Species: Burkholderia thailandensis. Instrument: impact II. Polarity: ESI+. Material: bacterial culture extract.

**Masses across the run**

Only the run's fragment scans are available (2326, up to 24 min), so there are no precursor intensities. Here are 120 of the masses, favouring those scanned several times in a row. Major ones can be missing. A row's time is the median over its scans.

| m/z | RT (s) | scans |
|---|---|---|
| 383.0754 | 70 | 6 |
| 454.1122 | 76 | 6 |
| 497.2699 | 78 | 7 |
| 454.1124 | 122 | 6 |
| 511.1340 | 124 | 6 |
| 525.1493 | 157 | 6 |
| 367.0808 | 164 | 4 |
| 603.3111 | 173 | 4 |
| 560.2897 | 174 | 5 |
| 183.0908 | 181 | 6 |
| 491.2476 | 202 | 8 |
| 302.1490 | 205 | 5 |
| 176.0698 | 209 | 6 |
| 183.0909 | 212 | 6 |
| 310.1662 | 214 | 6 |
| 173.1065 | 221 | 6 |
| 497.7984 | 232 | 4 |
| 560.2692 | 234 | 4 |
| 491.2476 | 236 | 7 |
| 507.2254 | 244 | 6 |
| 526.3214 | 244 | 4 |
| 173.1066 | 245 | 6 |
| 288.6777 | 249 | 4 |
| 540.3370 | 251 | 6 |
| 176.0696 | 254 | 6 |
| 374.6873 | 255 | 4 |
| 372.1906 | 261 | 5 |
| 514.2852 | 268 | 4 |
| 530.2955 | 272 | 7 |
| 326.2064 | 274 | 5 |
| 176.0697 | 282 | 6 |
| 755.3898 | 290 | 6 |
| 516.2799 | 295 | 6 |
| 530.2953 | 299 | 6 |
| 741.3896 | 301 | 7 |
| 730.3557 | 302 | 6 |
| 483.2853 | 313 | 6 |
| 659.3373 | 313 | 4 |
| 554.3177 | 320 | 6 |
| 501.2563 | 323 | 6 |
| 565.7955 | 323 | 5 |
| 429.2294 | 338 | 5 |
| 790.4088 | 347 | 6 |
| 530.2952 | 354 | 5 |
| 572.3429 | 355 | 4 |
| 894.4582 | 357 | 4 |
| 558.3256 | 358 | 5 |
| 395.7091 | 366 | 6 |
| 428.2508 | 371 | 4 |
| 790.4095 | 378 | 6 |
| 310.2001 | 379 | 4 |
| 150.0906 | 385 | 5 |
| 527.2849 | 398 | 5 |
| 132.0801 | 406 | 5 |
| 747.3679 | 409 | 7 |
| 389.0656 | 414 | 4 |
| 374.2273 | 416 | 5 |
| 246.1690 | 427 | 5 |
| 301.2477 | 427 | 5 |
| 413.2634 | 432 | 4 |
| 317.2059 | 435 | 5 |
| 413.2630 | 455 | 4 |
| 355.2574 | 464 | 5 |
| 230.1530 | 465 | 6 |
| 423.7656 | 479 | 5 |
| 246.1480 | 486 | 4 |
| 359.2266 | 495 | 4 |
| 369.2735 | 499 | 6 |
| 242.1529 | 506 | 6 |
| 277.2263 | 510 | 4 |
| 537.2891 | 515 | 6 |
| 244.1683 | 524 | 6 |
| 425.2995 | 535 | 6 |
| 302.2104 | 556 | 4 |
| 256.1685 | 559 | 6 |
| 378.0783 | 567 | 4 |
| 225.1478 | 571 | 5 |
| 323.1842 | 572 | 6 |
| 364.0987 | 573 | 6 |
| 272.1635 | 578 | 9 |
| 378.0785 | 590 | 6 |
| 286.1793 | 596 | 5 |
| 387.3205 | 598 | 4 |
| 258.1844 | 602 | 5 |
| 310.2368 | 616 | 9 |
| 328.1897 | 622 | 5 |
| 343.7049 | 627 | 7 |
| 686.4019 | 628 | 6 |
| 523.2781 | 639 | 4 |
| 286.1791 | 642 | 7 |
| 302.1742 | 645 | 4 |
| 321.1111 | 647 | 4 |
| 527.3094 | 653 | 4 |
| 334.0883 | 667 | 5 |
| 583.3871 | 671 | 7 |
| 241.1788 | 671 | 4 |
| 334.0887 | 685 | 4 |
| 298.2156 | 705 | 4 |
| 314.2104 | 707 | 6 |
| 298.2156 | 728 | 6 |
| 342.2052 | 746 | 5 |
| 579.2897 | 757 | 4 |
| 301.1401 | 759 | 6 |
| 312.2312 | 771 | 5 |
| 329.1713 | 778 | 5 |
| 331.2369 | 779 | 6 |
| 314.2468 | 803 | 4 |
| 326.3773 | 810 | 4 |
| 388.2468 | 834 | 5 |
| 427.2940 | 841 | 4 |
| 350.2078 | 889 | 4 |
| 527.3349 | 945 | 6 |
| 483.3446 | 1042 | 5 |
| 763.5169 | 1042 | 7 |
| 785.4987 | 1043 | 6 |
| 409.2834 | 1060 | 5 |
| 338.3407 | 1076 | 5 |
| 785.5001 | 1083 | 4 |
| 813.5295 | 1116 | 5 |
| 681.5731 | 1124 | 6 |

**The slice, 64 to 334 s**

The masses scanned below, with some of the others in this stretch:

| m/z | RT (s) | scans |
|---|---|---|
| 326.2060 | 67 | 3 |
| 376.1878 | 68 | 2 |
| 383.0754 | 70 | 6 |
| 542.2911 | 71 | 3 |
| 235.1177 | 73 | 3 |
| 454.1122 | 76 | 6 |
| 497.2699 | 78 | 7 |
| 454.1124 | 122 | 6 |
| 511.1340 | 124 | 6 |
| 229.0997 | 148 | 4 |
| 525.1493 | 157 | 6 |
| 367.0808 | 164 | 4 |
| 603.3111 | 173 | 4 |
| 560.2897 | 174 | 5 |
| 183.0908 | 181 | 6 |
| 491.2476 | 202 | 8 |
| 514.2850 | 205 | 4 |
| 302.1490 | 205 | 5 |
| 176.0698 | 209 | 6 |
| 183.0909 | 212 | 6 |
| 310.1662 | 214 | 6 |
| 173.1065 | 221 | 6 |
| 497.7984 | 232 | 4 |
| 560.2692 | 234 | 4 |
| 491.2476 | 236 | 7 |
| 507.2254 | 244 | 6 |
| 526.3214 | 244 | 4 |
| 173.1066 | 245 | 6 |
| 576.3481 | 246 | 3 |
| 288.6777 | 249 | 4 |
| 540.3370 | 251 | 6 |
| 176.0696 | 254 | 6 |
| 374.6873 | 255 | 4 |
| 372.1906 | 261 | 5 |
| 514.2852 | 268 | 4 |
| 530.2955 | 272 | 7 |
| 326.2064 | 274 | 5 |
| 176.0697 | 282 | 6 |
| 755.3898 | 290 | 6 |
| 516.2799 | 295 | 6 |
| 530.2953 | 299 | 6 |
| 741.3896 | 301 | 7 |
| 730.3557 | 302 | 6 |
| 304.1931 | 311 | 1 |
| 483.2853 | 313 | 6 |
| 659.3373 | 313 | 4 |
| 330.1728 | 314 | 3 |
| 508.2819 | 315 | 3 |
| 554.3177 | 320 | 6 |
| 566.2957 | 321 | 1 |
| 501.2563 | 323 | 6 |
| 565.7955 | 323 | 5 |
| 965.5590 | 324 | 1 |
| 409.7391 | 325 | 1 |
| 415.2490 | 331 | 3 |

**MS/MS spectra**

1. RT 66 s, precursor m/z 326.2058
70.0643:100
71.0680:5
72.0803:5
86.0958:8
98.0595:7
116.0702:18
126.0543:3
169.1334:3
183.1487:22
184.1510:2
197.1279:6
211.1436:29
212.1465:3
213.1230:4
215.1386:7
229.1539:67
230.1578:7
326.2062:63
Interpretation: Ion C16H28N3O4+, likely [M+H]+ of C16H27N3O4; structure open.
Fragment ions:
  70.0643: C4H8N+
  72.0803: C4H10N+
  86.0958: C5H12N+
  98.0595: C5H8NO+
  116.0702: C5H10NO2+
  183.1487: C10H19N2O+ loss of C6H9NO3
  197.1279: C10H17N2O2+ loss of C6H11NO2
  211.1436: C11H19N2O2+ loss of C5H9NO2
  213.1230: C10H17N2O3+ loss of C6H11NO
  215.1386: C10H19N2O3+ loss of C6H9NO
  229.1539: C11H21N2O3+ loss of C5H7NO
  326.2062: C16H28N3O4+ (precursor)
Candidates for C16H27N3O4 [M+H]+, with the chance of each:
  Pro-Ile-Pro, CCC(C)C(NC(=O)C1CCCN1)C(=O)N1CCCC1C(=O)O (7%)
  Ile-Pro-Pro, CCC(C)C(N)C(=O)N1CCCC1C(=O)N1CCCC1C(=O)O (7%)
  Pro-Leu-Pro, CC(C)CC(NC(=O)C1CCCN1)C(=O)N1CCCC1C(=O)O (7%)
  something else (79%)

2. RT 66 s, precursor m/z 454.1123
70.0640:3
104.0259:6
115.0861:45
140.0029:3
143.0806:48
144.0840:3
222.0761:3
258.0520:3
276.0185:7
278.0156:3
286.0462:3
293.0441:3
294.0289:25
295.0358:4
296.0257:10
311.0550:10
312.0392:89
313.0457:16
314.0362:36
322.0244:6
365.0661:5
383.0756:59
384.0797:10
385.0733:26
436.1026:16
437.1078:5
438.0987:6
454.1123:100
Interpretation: Ion C17H26Cl2N3O7+, likely [M+H]+ of C17H25Cl2N3O7; structure open.
Fragment ions:
  104.0259: C4H7ClN+
  115.0861: C5H11N2O+
  143.0806: C6H11N2O2+
  276.0185: C11H12Cl2NO3+ loss of C6H14N2O4
  294.0289: C11H14Cl2NO4+ loss of C6H12N2O3
  295.0358: C14H12ClO5+
  311.0550: C11H17Cl2N2O4+ loss of C6H9NO3
  312.0392: C11H16Cl2NO5+ loss of C6H10N2O2
  322.0244: C12H14Cl2NO5+ loss of C5H12N2O2
  365.0661: C14H19Cl2N2O5+ loss of C3H7NO2
  383.0756: C14H21Cl2N2O6+ loss of C3H5NO
  436.1026: C17H24Cl2N3O6+ loss of H2O
  454.1123: C17H26Cl2N3O7+ (precursor)
Candidates for C17H25Cl2N3O7 [M+H]+, with the chance of each:
  CC(N)C(=O)NC(C)C(=O)NC1C2C(=C(O)OC1(C)C(Cl)Cl)C(=O)CC(O)C2O (in silico) (9%)
  CC(N)C(=O)CC(NC1C2C(C(=O)CC(O)C2O)C(=O)OC1(C)C(Cl)Cl)C(N)=O (8%)
  something else (83%)

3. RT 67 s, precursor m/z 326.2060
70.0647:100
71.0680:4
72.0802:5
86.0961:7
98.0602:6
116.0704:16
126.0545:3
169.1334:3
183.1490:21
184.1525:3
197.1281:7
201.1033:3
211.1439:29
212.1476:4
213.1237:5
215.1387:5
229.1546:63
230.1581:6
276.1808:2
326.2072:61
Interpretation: Ion C16H28N3O4+, likely [M+H]+ of C16H27N3O4; structure open.
Fragment ions:
  70.0647: C4H8N+
  72.0802: C4H10N+
  86.0961: C5H12N+
  98.0602: C5H8NO+
  116.0704: C5H10NO2+
  183.1490: C10H19N2O+ loss of C6H9NO3
  197.1281: C10H17N2O2+ loss of C6H11NO2
  211.1439: C11H19N2O2+ loss of C5H9NO2
  213.1237: C10H17N2O3+ loss of C6H11NO
  215.1387: C10H19N2O3+ loss of C6H9NO
  229.1546: C11H21N2O3+ loss of C5H7NO
  326.2072: C16H28N3O4+ (precursor)
Candidates for C16H27N3O4 [M+H]+, with the chance of each:
  Pro-Ile-Pro, CCC(C)C(NC(=O)C1CCCN1)C(=O)N1CCCC1C(=O)O (7%)
  Ile-Pro-Pro, CCC(C)C(N)C(=O)N1CCCC1C(=O)N1CCCC1C(=O)O (7%)
  Pro-Leu-Pro, CC(C)CC(NC(=O)C1CCCN1)C(=O)N1CCCC1C(=O)O (7%)
  something else (79%)

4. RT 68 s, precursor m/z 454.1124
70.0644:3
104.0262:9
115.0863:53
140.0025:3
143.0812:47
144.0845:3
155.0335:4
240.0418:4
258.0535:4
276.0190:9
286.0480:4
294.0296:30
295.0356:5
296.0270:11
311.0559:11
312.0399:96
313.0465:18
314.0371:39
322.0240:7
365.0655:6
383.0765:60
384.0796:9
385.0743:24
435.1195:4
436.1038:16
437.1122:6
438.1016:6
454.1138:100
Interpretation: Ion C17H26Cl2N3O7+, likely [M+H]+ of C17H25Cl2N3O7; structure open.
Fragment ions:
  104.0262: C4H7ClN+
  115.0863: C5H11N2O+
  143.0812: C6H11N2O2+
  155.0335: C7H7O4+
  276.0190: C11H12Cl2NO3+ loss of C6H14N2O4
  294.0296: C11H14Cl2NO4+ loss of C6H12N2O3
  296.0270: C8H11ClN3O7+ loss of C9H15Cl
  311.0559: C11H17Cl2N2O4+ loss of C6H9NO3
  312.0399: C11H16Cl2NO5+ loss of C6H10N2O2
  313.0465: C14H14ClO6+
  322.0240: C12H14Cl2NO5+ loss of C5H12N2O2
  365.0655: C14H19Cl2N2O5+ loss of C3H7NO2
  383.0765: C14H21Cl2N2O6+ loss of C3H5NO
  436.1038: C17H24Cl2N3O6+ loss of H2O
  454.1138: C17H26Cl2N3O7+ (precursor)
Candidates for C17H25Cl2N3O7 [M+H]+, with the chance of each:
  CC(N)C(=O)NC(C)C(=O)NC1C2C(=C(O)OC1(C)C(Cl)Cl)C(=O)CC(O)C2O (in silico) (9%)
  CC(N)C(=O)CC(NC1C2C(C(=O)CC(O)C2O)C(=O)OC1(C)C(Cl)Cl)C(N)=O (8%)
  something else (83%)

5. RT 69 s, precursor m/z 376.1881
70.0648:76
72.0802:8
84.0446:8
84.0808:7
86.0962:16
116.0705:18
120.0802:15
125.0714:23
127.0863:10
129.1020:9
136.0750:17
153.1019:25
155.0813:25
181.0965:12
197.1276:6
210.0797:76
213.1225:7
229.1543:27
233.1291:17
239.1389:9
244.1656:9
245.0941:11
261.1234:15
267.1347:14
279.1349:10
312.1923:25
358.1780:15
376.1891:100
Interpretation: Ion C16H30N3O5S+, likely [M+H]+ of C16H29N3O5S; structure open.
Fragment ions:
  70.0648: C4H8N+
  72.0802: C4H10N+
  84.0446: C4H6NO+
  84.0808: C5H10N+
  86.0962: C5H12N+
  116.0705: C5H10NO2+
  120.0802: C8H10N+
  125.0714: C6H9N2O+
  127.0863: C6H11N2O+
  129.1020: C6H13N2O+
  136.0750: C8H10NO+
  153.1019: C8H13N2O+
  155.0813: C7H11N2O2+
  181.0965: C9H13N2O2+ loss of C7H17NO3S
  197.1276: C10H17N2O2+ loss of C6H13NO3S
  210.0797: C7H16NO4S+ loss of C9H14N2O
  213.1225: C10H17N2O3+ loss of C6H13NO2S
  229.1543: C11H21N2O3+ loss of C5H9NO2S
  233.1291: C13H17N2O2+
  239.1389: C12H19N2O3+ loss of C4H11NO2S
  244.1656: C11H22N3O3+ loss of C5H8O2S
  261.1234: C14H17N2O3+
  312.1923: C15H26N3O4+ loss of CH4OS
  358.1780: C16H28N3O4S+ loss of H2O
  376.1891: C16H30N3O5S+ (precursor)

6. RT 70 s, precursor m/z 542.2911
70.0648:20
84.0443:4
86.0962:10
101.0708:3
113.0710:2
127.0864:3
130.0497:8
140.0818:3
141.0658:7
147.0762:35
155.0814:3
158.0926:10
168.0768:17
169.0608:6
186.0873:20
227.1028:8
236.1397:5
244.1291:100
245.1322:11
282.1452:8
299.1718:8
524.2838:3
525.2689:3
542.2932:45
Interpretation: Ion C23H40N7O8+, likely [M+H]+ of C23H39N7O8; structure open.
Fragment ions:
  70.0648: C4H8N+
  86.0962: C5H12N+
  130.0497: C5H8NO3+
  141.0658: C6H9N2O2+
  147.0762: C5H11N2O3+
  158.0926: C6H12N3O2+
  168.0768: C7H10N3O2+
  169.0608: C7H9N2O3+
  186.0873: C7H12N3O3+
  236.1397: C12H18N3O2+
  244.1291: C10H18N3O4+
  299.1718: C13H23N4O4+
  542.2932: C23H40N7O8+ (precursor)
Candidates for C23H39N7O8 [M+H]+, with the chance of each:
  CC(C)CC(NC(=O)CNC(=O)C(N)CCC(N)=O)C(=O)N1CCCC1C(=O)NC(CCC(N)=O)C(=O)O (in silico) (10%)
  CCC(C)C(NC(=O)CNC(=O)C(N)CCC(N)=O)C(=O)N1CCCC1C(=O)NC(CCC(N)=O)C(=O)O (in silico) (3%)
  something else (87%)

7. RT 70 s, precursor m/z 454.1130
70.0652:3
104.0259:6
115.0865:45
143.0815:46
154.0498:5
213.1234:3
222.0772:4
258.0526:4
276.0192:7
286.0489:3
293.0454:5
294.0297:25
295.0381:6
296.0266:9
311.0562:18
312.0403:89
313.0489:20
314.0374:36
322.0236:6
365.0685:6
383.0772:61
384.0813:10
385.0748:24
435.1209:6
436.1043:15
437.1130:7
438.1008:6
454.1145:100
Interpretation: Ion C17H26Cl2N3O7+, likely [M+H]+ of C17H25Cl2N3O7; structure open.
Fragment ions:
  104.0259: C4H7ClN+
  115.0865: C5H11N2O+
  143.0815: C6H11N2O2+
  154.0498: C7H8NO3+
  258.0526: C11H13ClNO4+ loss of C6H13ClN2O3
  276.0192: C11H12Cl2NO3+ loss of C6H14N2O4
  293.0454: C11H15Cl2N2O3+ loss of C6H11NO4
  294.0297: C11H14Cl2NO4+ loss of C6H12N2O3
  311.0562: C11H17Cl2N2O4+ loss of C6H9NO3
  312.0403: C11H16Cl2NO5+ loss of C6H10N2O2
  322.0236: C12H14Cl2NO5+ loss of C5H12N2O2
  383.0772: C14H21Cl2N2O6+ loss of C3H5NO
  436.1043: C17H24Cl2N3O6+ loss of H2O
  454.1145: C17H26Cl2N3O7+ (precursor)
Candidates for C17H25Cl2N3O7 [M+H]+, with the chance of each:
  CC(N)C(=O)NC(C)C(=O)NC1C2C(=C(O)OC1(C)C(Cl)Cl)C(=O)CC(O)C2O (in silico) (9%)
  CC(N)C(=O)CC(NC1C2C(C(=O)CC(O)C2O)C(=O)OC1(C)C(Cl)Cl)C(N)=O (8%)
  something else (83%)

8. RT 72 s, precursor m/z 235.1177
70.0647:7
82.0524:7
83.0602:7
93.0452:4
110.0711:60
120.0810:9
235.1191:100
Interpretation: Formula C11H14N4O2, ion [M+H]+. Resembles Cyclo(his-pro) (O=C1NC(Cc2cnc[nH]2)C(=O)N2CCCC12) but not peak for peak; possibly an isomer. Compound class: Organic acids and derivatives > Carboxylic acids and derivatives.
Fragment ions:
  70.0647: C4H8N+ loss of C7H7N3O2
  83.0602: C4H7N2+ loss of C7H8N2O2
  93.0452: C5H5N2+ loss of C6H10N2O2
  110.0711: C5H8N3+ loss of C6H7NO2
  235.1191: C11H15N4O2+ (precursor)

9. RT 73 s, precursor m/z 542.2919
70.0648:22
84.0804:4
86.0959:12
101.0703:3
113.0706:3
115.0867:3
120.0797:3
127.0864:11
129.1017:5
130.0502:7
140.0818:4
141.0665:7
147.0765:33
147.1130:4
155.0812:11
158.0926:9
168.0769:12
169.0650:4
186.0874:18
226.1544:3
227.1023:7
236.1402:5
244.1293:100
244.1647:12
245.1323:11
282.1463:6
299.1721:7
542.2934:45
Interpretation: Ion C23H40N7O8+, likely [M+H]+ of C23H39N7O8; structure open.
Fragment ions:
  70.0648: C4H8N+
  84.0804: C5H10N+
  86.0959: C5H12N+
  127.0864: C6H11N2O+
  129.1017: C6H13N2O+
  130.0502: C5H8NO3+
  141.0665: C6H9N2O2+
  147.0765: C5H11N2O3+
  147.1130: C6H15N2O2+
  155.0812: C7H11N2O2+
  158.0926: C6H12N3O2+
  168.0769: C7H10N3O2+
  169.0650: C12H9O+
  186.0874: C7H12N3O3+
  227.1023: C10H15N2O4+
  244.1647: C11H22N3O3+
  282.1463: C14H16N7+
  542.2934: C23H40N7O8+ (precursor)
Candidates for C23H39N7O8 [M+H]+, with the chance of each:
  CC(C)CC(NC(=O)CNC(=O)C(N)CCC(N)=O)C(=O)N1CCCC1C(=O)NC(CCC(N)=O)C(=O)O (in silico) (10%)
  CCC(C)C(NC(=O)CNC(=O)C(N)CCC(N)=O)C(=O)N1CCCC1C(=O)NC(CCC(N)=O)C(=O)O (in silico) (3%)
  something else (87%)

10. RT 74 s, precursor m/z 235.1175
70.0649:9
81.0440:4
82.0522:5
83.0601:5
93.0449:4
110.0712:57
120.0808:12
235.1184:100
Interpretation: Level 2: Cyclo(his-pro) | C11H14N4O2 | [M+H]+ | O=C1NC(Cc2cnc[nH]2)C(=O)N2CCCC12. Belongs to Carboxylic acids and derivatives.
Fragment ions:
  70.0649: C4H8N+ pyrrolinium (proline/pyrrolidine immonium)
  81.0440: C4H5N2+ from *Cc1cnc[nH]1
  83.0601: C4H7N2+ from *Cc1cnc[nH]1
  93.0449: C5H5N2+ loss of C6H10N2O2
  110.0712: C5H8N3+ histidine immonium
  235.1184: C11H15N4O2+ (precursor)

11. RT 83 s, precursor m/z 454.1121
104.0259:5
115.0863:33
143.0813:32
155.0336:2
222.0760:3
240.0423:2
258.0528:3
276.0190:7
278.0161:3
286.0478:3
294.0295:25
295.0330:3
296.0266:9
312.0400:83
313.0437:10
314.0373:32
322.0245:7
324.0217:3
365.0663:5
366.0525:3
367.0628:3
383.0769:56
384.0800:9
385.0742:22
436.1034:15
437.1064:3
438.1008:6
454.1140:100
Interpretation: Ion C17H26Cl2N3O7+, likely [M+H]+ of C17H25Cl2N3O7; structure open.
Fragment ions:
  104.0259: C4H7ClN+
  115.0863: C5H11N2O+
  143.0813: C6H11N2O2+
  258.0528: C11H13ClNO4+ loss of C6H13ClN2O3
  276.0190: C11H12Cl2NO3+ loss of C6H14N2O4
  286.0478: C12H13ClNO5+ loss of C5H13ClN2O2
  294.0295: C11H14Cl2NO4+ loss of C6H12N2O3
  312.0400: C11H16Cl2NO5+ loss of C6H10N2O2
  322.0245: C12H14Cl2NO5+ loss of C5H12N2O2
  365.0663: C14H19Cl2N2O5+ loss of C3H7NO2
  383.0769: C14H21Cl2N2O6+ loss of C3H5NO
  436.1034: C17H24Cl2N3O6+ loss of H2O
  454.1140: C17H26Cl2N3O7+ (precursor)
Candidates for C17H25Cl2N3O7 [M+H]+, with the chance of each:
  CC(N)C(=O)NC(C)C(=O)NC1C2C(=C(O)OC1(C)C(Cl)Cl)C(=O)CC(O)C2O (in silico) (9%)
  CC(N)C(=O)CC(NC1C2C(C(=O)CC(O)C2O)C(=O)OC1(C)C(Cl)Cl)C(N)=O (8%)
  something else (83%)

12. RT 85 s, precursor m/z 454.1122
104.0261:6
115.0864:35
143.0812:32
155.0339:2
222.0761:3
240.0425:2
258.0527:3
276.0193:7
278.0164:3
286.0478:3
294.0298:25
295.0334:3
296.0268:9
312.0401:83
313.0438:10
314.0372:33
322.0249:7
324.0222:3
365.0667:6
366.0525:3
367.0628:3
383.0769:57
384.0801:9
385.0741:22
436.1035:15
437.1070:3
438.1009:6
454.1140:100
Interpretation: Ion C17H26Cl2N3O7+, likely [M+H]+ of C17H25Cl2N3O7; structure open.
Fragment ions:
  104.0261: C4H7ClN+
  115.0864: C5H11N2O+
  143.0812: C6H11N2O2+
  258.0527: C11H13ClNO4+ loss of C6H13ClN2O3
  276.0193: C11H12Cl2NO3+ loss of C6H14N2O4
  294.0298: C11H14Cl2NO4+ loss of C6H12N2O3
  296.0268: C8H11ClN3O7+ loss of C9H15Cl
  312.0401: C11H16Cl2NO5+ loss of C6H10N2O2
  322.0249: C12H14Cl2NO5+ loss of C5H12N2O2
  365.0667: C14H19Cl2N2O5+ loss of C3H7NO2
  383.0769: C14H21Cl2N2O6+ loss of C3H5NO
  436.1035: C17H24Cl2N3O6+ loss of H2O
  454.1140: C17H26Cl2N3O7+ (precursor)
Candidates for C17H25Cl2N3O7 [M+H]+, with the chance of each:
  CC(N)C(=O)NC(C)C(=O)NC1C2C(=C(O)OC1(C)C(Cl)Cl)C(=O)CC(O)C2O (in silico) (9%)
  CC(N)C(=O)CC(NC1C2C(C(=O)CC(O)C2O)C(=O)OC1(C)C(Cl)Cl)C(N)=O (8%)
  something else (83%)

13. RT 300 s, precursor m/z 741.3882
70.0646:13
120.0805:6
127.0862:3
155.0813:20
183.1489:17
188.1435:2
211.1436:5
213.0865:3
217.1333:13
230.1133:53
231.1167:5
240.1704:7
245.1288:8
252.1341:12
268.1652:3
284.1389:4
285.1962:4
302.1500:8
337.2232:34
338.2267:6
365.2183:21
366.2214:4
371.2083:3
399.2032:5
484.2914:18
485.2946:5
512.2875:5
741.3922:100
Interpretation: Ion C36H53N8O9+, likely [M+H]+ of C36H52N8O9; structure open.
Fragment ions:
  70.0646: C4H8N+
  120.0805: C8H10N+
  127.0862: C6H11N2O+
  155.0813: C7H11N2O2+
  183.1489: C10H19N2O+
  188.1435: C13H18N+
  211.1436: C11H19N2O2+
  213.0865: C9H13N2O4+
  217.1333: C13H17N2O+
  230.1133: C9H16N3O4+
  240.1704: C12H22N3O2+
  245.1288: C14H17N2O2+
  252.1341: C12H18N3O3+
  268.1652: C13H22N3O3+
  284.1389: C16H18N3O2+
  285.1962: C18H25N2O+
  302.1500: C16H20N3O3+
  337.2232: C17H29N4O3+
  371.2083: C20H27N4O3+
  741.3922: C36H53N8O9+ (precursor)
Candidates for C36H52N8O9 [M+H]+, with the chance of each:
  CCC(C)C(NC(=O)C1CCCN1C(=O)CNC(=O)C1CCCN1C(=O)C(N)Cc1ccccc1)C(=O)N1CCCC1C(=O)NC(CC(N)=O)C(=O)O (47%)
  something else (53%)

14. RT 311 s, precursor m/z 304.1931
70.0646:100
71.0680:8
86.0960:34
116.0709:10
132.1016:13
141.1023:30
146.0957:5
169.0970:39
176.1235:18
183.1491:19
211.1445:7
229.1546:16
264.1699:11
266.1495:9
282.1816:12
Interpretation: Small ions: 132.1016 C6H14NO2+, 116.0709 C5H10NO2+, 86.0960 C5H12N+, 70.0646 C4H8N+. Commonly read as 86.0960 (leucine or isoleucine immonium), 70.0646 (proline immonium), though other structures fit.

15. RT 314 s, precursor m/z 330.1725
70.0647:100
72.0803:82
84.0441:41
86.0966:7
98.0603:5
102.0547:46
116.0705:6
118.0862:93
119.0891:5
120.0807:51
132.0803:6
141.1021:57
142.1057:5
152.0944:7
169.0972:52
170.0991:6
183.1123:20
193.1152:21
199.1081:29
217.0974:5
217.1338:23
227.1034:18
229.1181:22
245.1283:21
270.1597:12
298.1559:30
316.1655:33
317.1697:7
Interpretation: Small ions: 132.0803 C9H10N+, 120.0807 C8H10N+, 118.0862 C5H12NO2+, 116.0705 C5H10NO2+, 102.0547 C4H8NO2+, 86.0966 C5H12N+, 84.0441 C4H6NO+, 72.0803 C4H10N+, 70.0647 C4H8N+. Commonly read as 120.0807 (phenylalanine immonium), 84.0441 (glutamate or glutamine fragment), 70.0647 (proline immonium), though other structures fit. Formula candidates: C16H28NO4S+, score 0.10.

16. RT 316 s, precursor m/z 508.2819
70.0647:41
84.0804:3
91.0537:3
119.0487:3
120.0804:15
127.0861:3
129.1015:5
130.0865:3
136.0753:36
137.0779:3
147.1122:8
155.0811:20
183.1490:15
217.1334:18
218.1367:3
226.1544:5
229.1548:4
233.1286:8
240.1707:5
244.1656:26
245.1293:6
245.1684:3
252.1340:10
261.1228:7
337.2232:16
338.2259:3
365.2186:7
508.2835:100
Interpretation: Small ions: 155.0811 C7H11N2O2+, 147.1122 C6H15N2O2+, 136.0753 C8H10NO+, 130.0865 C6H12NO2+, 127.0861 C6H11N2O+, 120.0804 C8H10N+, 119.0487 C8H7O+, 91.0537 C7H7+, 84.0804 C5H10N+, 70.0647 C4H8N+. Commonly read as 136.0753 (tyrosine immonium), 120.0804 (phenylalanine immonium), 70.0647 (proline immonium), though other structures fit. Formula candidates: C26H42N3O5S+, score 0.20.

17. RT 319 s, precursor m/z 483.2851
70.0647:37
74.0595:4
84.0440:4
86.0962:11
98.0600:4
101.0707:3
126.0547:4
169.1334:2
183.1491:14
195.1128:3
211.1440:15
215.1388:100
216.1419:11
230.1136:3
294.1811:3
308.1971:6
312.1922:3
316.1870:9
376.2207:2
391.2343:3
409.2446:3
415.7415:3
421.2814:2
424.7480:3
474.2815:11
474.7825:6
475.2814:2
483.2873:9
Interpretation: Small ions: 86.0962 C5H12N+, 70.0647 C4H8N+. Commonly read as 70.0647 (proline immonium), though other structures fit.

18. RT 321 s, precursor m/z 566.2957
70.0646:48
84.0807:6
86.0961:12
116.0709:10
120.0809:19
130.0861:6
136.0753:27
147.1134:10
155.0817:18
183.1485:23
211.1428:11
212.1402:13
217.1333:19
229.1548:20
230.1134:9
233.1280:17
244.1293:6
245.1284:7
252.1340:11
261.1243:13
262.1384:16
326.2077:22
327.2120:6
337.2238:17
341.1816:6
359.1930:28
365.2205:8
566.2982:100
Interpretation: Small ions: 155.0817 C7H11N2O2+, 136.0753 C8H10NO+, 130.0861 C6H12NO2+, 120.0809 C8H10N+, 116.0709 C5H10NO2+, 86.0961 C5H12N+, 84.0807 C5H10N+, 70.0646 C4H8N+. Commonly read as 136.0753 (tyrosine immonium), 120.0809 (phenylalanine immonium), 86.0961 (leucine or isoleucine immonium), though other structures fit.

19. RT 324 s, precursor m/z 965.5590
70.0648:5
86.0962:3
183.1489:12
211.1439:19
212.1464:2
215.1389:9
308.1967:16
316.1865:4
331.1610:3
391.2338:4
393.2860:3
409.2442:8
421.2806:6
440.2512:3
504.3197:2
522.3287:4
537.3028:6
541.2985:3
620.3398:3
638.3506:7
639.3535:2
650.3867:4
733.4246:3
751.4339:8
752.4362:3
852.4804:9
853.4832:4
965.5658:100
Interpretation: Tentatively CCC(C)C(N)C(=O)N1CCCC1C(=O)N1CCCC1C(=O)NC(CC(C)C)C(=O)NC(C(=O)NC(CCC(N)=O)C(=O)NC(C(=O)N1CCCC1C(=O)NC(C(=O)O)C(C)C)C(C)O)C(C)O or a related isomer (C45H76N10O13, [M+H]+). Class: Polypeptides.
Fragment ions:
  70.0648: C4H8N+
  86.0962: C5H12N+
  183.1489: C10H19N2O+
  211.1439: C11H19N2O2+
  215.1389: C10H19N2O3+
  308.1967: C16H26N3O3+
  316.1865: C14H26N3O5+
  331.1610: C13H23N4O6+
  393.2860: C21H37N4O3+
  504.3197: C27H38N9O+
  751.4339: C35H59N8O10+
  852.4804: C39H66N9O12+ loss of C6H11NO
  965.5658: C45H77N10O13+ (precursor)

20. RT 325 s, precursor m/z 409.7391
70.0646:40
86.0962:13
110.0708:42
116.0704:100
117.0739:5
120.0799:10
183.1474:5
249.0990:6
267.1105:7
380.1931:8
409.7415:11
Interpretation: Small ions: 116.0704 C5H10NO2+, 110.0708 C5H8N3+, 86.0962 C5H12N+, 70.0646 C4H8N+. Commonly read as 110.0708 (histidine immonium), 70.0646 (proline immonium), though other structures fit.

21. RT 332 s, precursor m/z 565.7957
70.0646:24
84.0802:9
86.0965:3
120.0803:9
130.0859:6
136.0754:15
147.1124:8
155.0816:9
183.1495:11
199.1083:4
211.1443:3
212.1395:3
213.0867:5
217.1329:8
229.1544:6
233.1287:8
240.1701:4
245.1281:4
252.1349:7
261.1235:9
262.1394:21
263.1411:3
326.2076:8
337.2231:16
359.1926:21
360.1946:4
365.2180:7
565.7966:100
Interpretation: Small ions: 155.0816 C7H11N2O2+, 147.1124 C6H15N2O2+, 136.0754 C8H10NO+, 130.0859 C6H12NO2+, 120.0803 C8H10N+, 86.0965 C5H12N+, 84.0802 C5H10N+, 70.0646 C4H8N+. Commonly read as 136.0754 (tyrosine immonium), 120.0803 (phenylalanine immonium), 84.0802 (lysine or pipecolate immonium), though other structures fit.

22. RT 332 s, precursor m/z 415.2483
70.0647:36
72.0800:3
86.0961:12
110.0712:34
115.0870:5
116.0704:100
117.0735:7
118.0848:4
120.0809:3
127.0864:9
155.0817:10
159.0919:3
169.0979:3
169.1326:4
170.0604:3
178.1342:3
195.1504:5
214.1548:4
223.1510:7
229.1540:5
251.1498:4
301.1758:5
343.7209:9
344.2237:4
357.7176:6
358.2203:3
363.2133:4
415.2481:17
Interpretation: Small ions: 155.0817 C7H11N2O2+, 127.0864 C6H11N2O+, 116.0704 C5H10NO2+, 115.0870 C5H11N2O+, 110.0712 C5H8N3+, 86.0961 C5H12N+, 70.0647 C4H8N+. Commonly read as 110.0712 (histidine immonium), 70.0647 (proline immonium), though other structures fit.

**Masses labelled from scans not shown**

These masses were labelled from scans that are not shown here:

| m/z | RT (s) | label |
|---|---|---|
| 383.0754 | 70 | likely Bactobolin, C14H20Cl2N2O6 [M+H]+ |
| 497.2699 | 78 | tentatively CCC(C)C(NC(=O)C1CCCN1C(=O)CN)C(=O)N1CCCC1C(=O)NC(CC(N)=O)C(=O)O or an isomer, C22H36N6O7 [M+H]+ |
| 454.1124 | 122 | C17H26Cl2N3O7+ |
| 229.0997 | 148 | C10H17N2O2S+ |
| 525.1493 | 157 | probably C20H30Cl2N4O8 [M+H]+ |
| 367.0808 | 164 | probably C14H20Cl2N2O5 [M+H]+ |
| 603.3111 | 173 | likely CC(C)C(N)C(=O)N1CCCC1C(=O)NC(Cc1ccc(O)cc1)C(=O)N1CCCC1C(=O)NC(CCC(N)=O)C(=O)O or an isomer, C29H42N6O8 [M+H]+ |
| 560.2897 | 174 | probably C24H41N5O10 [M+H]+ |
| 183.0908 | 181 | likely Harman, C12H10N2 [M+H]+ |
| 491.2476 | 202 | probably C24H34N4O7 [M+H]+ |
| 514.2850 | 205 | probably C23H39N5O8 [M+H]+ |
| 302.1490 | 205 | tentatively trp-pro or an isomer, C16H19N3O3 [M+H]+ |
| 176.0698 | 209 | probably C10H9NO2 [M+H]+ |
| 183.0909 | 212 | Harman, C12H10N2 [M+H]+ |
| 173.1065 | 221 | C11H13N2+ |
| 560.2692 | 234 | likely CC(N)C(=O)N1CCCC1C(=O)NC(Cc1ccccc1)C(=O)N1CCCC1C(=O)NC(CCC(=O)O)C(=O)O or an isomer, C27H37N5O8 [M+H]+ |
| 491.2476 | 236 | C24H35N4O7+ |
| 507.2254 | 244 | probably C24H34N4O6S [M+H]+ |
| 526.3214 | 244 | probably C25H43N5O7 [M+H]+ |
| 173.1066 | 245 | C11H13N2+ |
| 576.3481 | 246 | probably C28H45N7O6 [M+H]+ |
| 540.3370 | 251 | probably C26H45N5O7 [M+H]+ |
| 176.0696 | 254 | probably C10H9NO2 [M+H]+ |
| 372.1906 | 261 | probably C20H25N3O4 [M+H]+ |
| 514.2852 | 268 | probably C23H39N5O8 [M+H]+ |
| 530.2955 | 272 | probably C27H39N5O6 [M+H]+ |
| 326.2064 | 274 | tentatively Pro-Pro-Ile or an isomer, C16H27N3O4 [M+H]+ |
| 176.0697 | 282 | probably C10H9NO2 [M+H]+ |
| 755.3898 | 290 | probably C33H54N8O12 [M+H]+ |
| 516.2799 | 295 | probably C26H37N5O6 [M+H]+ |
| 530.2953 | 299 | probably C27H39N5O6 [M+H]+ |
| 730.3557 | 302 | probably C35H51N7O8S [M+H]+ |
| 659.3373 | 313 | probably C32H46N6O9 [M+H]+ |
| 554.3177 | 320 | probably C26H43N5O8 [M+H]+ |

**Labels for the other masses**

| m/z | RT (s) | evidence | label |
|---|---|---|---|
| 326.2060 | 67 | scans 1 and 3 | probably C16H27N3O4 [M+H]+ |
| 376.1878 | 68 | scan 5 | probably C16H29N3O5S [M+H]+ |
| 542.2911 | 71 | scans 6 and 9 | probably C23H39N7O8 [M+H]+ |
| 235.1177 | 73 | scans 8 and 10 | putatively Cyclo(his-pro), C11H14N4O2 [M+H]+ |
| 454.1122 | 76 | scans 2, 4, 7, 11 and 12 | probably C17H25Cl2N3O7 [M+H]+ |
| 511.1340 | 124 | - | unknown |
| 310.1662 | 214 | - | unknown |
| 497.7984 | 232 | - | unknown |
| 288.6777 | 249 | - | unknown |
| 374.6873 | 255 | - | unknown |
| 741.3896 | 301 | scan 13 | probably C36H52N8O9 [M+H]+ |
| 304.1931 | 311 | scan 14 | unknown |
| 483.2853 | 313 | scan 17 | unknown |
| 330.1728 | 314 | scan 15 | unknown |
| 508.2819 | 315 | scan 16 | unknown |
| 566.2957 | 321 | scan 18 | unknown |
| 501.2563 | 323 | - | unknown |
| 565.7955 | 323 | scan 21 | unknown |
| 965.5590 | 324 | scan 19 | tentatively CCC(C)C(N)C(=O)N1CCCC1C(=O)N1CCCC1C(=O)NC(CC(C)C)C(=O)NC(C(=O)NC(CCC(N)=O)C(=O)NC(C(=O)N1CCCC1C(=O)NC(C(=O)O)C(C)C)C(C)O)C(C)O or an isomer, C45H76N10O13 [M+H]+ |
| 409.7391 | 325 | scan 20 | unknown |
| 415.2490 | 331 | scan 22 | unknown |